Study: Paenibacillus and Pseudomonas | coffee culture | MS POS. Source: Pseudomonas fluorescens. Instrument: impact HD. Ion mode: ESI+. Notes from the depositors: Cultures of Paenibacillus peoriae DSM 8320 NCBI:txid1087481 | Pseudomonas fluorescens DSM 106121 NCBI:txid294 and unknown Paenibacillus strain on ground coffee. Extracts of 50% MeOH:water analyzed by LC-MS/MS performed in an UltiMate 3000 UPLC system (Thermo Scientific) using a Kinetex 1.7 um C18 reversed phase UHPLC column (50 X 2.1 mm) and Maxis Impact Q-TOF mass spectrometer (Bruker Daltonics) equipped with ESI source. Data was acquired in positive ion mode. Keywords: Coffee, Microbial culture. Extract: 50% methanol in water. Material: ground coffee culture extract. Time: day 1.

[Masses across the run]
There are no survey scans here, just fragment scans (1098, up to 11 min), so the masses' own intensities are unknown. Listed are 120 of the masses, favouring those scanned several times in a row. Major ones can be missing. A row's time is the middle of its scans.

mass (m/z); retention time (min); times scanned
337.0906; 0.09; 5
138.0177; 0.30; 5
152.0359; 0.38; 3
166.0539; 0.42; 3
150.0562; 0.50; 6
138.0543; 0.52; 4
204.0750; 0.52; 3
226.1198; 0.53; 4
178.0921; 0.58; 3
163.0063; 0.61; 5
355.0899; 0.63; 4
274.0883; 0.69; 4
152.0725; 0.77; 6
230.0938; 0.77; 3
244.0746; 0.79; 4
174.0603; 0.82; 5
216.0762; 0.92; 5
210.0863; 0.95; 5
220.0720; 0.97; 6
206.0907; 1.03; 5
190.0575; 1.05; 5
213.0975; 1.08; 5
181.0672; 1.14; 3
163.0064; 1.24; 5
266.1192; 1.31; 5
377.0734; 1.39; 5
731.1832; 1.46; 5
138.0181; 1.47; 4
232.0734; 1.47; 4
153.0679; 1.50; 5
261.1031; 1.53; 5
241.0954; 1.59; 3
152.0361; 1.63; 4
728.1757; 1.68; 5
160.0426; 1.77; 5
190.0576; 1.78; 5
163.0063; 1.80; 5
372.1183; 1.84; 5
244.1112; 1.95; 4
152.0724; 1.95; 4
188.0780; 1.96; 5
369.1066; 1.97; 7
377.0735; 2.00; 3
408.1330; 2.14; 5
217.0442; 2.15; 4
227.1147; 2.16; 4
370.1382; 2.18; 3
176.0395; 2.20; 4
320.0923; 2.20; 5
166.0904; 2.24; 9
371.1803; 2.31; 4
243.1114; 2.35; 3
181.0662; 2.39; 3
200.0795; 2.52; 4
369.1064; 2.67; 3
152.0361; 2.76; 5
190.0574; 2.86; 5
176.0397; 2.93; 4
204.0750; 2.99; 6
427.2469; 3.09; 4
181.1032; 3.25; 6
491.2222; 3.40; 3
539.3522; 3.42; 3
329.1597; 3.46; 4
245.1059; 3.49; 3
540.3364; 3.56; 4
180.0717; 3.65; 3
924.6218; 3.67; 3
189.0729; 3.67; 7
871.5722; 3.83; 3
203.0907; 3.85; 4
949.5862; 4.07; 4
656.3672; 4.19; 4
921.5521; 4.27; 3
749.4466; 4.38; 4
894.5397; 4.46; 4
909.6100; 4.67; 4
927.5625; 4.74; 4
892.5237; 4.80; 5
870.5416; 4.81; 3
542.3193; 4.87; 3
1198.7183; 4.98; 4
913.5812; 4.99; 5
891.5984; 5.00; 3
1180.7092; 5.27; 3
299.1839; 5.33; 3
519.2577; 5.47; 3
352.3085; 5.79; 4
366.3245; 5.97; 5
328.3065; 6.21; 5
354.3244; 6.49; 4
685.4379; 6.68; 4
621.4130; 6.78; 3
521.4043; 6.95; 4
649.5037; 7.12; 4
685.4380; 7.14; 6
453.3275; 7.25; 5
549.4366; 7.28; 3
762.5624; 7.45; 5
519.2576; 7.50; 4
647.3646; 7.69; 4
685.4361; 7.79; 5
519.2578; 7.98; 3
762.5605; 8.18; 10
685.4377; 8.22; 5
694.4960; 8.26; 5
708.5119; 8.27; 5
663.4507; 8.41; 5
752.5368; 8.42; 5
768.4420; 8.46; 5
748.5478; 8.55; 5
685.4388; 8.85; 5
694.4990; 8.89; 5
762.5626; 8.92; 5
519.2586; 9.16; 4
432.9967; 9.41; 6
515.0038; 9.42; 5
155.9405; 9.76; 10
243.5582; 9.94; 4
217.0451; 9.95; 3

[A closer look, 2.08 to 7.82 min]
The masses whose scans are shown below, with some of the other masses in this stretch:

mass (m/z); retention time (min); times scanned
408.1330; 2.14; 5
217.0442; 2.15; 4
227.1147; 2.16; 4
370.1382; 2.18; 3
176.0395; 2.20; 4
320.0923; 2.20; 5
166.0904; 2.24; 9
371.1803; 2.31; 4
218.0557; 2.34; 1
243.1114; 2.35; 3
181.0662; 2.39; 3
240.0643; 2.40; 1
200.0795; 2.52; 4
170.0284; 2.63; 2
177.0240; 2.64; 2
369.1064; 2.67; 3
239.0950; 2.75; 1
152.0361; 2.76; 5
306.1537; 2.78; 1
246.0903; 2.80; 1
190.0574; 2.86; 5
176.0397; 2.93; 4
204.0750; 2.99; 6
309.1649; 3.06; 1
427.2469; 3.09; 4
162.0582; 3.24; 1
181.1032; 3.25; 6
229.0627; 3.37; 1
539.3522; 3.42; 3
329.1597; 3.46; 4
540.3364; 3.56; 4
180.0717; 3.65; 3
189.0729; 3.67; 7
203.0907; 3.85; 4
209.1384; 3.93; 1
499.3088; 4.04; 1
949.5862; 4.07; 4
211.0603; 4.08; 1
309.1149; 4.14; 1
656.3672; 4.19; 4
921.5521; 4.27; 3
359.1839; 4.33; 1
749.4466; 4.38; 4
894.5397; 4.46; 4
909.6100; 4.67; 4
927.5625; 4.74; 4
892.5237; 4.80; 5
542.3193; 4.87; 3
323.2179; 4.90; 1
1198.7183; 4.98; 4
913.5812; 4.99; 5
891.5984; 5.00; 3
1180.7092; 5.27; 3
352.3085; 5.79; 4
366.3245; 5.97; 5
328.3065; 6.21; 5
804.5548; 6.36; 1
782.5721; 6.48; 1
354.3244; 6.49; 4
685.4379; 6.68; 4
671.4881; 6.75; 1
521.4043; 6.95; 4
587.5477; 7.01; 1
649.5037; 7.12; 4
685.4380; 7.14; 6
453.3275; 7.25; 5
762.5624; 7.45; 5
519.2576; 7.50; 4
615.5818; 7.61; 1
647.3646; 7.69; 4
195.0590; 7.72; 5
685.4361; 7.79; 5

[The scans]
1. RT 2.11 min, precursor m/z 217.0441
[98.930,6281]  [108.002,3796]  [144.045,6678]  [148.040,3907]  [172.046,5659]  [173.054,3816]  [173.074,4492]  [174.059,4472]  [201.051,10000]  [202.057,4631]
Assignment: Reads as inorganic or metal-containing ion. A better scan would help confirm this.

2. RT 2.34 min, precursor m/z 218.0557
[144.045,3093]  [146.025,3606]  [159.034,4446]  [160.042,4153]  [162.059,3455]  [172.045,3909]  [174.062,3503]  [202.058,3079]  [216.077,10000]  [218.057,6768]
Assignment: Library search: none. Formula: undetermined.

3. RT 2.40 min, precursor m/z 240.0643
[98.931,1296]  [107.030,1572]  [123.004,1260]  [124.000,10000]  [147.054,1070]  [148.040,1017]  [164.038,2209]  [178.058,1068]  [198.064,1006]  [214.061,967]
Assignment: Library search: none. Tentative formulas, best first: C7H15NO6P+ 0.30.

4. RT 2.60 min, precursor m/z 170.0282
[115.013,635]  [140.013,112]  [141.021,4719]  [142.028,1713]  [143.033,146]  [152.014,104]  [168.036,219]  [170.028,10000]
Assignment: Likely calcium adduct ion: CaC9H8N+.

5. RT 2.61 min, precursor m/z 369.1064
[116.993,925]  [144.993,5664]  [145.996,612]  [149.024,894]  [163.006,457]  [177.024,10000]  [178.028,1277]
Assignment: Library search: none. Tentative formulas, best first: C17H16F3N2O4+ 0.27.

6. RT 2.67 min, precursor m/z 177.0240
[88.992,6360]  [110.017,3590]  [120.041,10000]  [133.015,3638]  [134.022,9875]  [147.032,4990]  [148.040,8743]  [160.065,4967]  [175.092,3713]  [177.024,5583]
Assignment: Likely calcium adduct ion: CaC5H12NOCl+.

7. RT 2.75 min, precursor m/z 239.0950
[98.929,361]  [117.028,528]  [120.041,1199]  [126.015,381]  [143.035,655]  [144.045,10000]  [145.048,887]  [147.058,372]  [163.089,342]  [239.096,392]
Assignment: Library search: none. Tentative formulas, best first: C12H16ClN2O+ 0.14.

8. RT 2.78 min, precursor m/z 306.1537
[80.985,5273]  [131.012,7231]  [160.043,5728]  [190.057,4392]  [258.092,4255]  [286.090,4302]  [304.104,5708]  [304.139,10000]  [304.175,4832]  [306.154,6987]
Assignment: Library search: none. Tentative formulas, best first: C17H24NO2S+ 0.13.

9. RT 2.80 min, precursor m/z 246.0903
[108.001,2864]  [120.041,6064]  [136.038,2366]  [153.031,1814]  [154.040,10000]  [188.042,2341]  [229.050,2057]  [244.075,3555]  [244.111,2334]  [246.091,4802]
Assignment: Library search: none. Tentative formulas, best first: C10H17NO4P+ 0.69. Top candidate: [M+H]+ of C10H16NO4P.

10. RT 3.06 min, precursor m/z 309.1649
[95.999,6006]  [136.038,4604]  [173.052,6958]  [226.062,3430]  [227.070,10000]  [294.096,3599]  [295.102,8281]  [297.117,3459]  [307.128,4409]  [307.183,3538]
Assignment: Likely calcium adduct ion: CaC10H29N4O2S+.

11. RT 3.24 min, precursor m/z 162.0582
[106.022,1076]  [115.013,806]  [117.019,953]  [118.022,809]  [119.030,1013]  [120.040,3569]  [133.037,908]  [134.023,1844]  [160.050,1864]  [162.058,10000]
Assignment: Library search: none. Formula: undetermined.

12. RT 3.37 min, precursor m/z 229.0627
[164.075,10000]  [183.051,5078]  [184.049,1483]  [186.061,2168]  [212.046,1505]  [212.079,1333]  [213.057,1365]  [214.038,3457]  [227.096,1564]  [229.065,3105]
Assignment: Ion formula probably C12H9N2O3+. A better scan would help confirm this. Some main peaks are unassigned, so the spectrum may be mixed.

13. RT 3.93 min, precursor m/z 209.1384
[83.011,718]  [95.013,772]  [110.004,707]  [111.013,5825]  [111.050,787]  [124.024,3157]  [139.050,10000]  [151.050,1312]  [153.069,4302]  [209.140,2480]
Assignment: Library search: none. Formula: undetermined.

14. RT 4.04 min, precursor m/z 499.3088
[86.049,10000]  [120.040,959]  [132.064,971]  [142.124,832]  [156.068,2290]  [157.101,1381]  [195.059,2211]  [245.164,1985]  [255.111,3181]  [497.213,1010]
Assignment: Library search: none. Formula: undetermined. By mass alone: 157.101 C12H13+, 142.124 C8H16NO+.

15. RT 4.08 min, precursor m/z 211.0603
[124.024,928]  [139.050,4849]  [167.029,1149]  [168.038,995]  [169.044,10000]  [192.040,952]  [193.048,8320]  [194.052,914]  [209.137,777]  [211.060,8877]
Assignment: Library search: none. Formula: undetermined. Precursor loses H2O to 193.048. By mass alone: 139.050 C6H7N2O2+.

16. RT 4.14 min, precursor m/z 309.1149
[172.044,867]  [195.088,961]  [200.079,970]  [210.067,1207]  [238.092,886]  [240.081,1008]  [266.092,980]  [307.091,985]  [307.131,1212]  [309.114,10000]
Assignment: Ion formula probably C19H17O4+. A better scan would help confirm this.

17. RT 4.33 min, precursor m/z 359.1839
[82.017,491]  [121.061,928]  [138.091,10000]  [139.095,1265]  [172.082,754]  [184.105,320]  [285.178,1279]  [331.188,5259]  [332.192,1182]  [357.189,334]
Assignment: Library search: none. Formula: undetermined. Precursor loses CO to 331.188.

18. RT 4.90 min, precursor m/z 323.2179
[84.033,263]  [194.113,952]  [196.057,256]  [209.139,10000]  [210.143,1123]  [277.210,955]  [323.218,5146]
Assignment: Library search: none. Tentative formulas, best first: C14H31N2O6+ 0.10.

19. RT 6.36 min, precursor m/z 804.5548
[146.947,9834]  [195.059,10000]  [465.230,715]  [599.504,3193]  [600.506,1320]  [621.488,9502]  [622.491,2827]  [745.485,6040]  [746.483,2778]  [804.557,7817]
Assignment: Ion formula probably C44H80NNaO8P+.

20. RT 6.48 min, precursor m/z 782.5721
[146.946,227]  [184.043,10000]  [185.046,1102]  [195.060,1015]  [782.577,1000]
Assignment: Ion formula probably C44H81NO8P+. Another ion of the same compound would help confirm this.

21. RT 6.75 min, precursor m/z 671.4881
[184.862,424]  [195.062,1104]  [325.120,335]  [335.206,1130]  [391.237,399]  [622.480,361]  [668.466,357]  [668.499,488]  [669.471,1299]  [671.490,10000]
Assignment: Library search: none. Tentative formulas, best first: C39H68NaO7+ 0.14.

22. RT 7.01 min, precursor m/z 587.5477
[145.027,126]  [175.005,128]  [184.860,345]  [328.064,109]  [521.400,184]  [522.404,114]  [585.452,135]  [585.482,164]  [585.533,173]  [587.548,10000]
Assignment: Reads as inorganic or metal-containing ion. A better scan would help confirm this.

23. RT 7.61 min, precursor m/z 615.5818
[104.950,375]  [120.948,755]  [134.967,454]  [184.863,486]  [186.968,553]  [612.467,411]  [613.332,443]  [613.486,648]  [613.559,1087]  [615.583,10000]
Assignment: Reads as inorganic or metal-containing ion.

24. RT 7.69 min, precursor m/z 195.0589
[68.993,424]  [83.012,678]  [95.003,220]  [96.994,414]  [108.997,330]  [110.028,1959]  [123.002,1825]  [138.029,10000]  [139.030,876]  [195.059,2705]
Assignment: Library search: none. Formula: undetermined.

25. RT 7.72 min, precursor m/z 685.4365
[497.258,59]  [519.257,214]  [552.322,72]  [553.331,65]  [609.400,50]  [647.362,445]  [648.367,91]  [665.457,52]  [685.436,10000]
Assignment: Ion formula probably C42H63NaO4P+. Another ion of the same compound would help confirm this.

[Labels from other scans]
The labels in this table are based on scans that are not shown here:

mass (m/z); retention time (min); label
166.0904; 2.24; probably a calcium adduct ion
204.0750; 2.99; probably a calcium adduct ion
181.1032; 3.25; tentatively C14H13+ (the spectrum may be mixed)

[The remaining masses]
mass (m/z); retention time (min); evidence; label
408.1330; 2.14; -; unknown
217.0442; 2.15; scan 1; probably an inorganic or metal-containing ion
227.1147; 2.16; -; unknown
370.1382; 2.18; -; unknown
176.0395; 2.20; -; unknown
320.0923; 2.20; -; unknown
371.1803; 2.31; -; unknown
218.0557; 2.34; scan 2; unknown
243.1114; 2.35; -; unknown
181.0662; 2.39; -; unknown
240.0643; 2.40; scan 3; unknown
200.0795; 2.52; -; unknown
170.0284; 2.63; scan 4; probably a calcium adduct ion
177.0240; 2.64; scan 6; probably a calcium adduct ion
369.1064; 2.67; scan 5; unknown
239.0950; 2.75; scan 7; unknown
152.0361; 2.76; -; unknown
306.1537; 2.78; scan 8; unknown
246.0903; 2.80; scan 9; unknown
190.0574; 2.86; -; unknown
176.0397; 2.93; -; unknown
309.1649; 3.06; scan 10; probably a calcium adduct ion
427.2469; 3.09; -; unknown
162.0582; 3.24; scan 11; unknown
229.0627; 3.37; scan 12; tentatively C12H9N2O3+ (the spectrum may be mixed)
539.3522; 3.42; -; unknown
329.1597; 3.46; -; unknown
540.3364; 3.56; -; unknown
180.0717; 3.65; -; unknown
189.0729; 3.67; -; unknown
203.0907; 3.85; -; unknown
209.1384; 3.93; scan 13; unknown
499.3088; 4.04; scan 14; unknown
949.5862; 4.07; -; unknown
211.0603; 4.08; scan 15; unknown
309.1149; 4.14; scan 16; tentatively C19H17O4+
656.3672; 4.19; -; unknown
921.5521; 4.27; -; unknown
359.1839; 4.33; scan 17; unknown
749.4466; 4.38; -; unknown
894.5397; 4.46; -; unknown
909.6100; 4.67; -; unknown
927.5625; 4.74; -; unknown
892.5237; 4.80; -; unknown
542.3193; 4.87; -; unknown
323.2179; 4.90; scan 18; unknown
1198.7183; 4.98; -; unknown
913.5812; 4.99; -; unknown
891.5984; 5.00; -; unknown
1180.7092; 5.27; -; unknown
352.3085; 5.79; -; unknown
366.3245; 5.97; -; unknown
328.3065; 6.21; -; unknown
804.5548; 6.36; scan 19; tentatively C44H80NNaO8P+
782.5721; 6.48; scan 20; tentatively C44H81NO8P+
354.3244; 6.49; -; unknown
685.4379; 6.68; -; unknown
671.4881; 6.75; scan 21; unknown
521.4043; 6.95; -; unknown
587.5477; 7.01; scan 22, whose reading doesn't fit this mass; unknown
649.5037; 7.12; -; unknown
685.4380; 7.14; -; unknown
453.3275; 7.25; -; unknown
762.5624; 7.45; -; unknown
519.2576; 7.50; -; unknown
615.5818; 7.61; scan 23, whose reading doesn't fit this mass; unknown
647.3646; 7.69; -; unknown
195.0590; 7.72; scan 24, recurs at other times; unknown (perhaps background, or a peak's tail)
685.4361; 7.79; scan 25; tentatively C42H63NaO4P+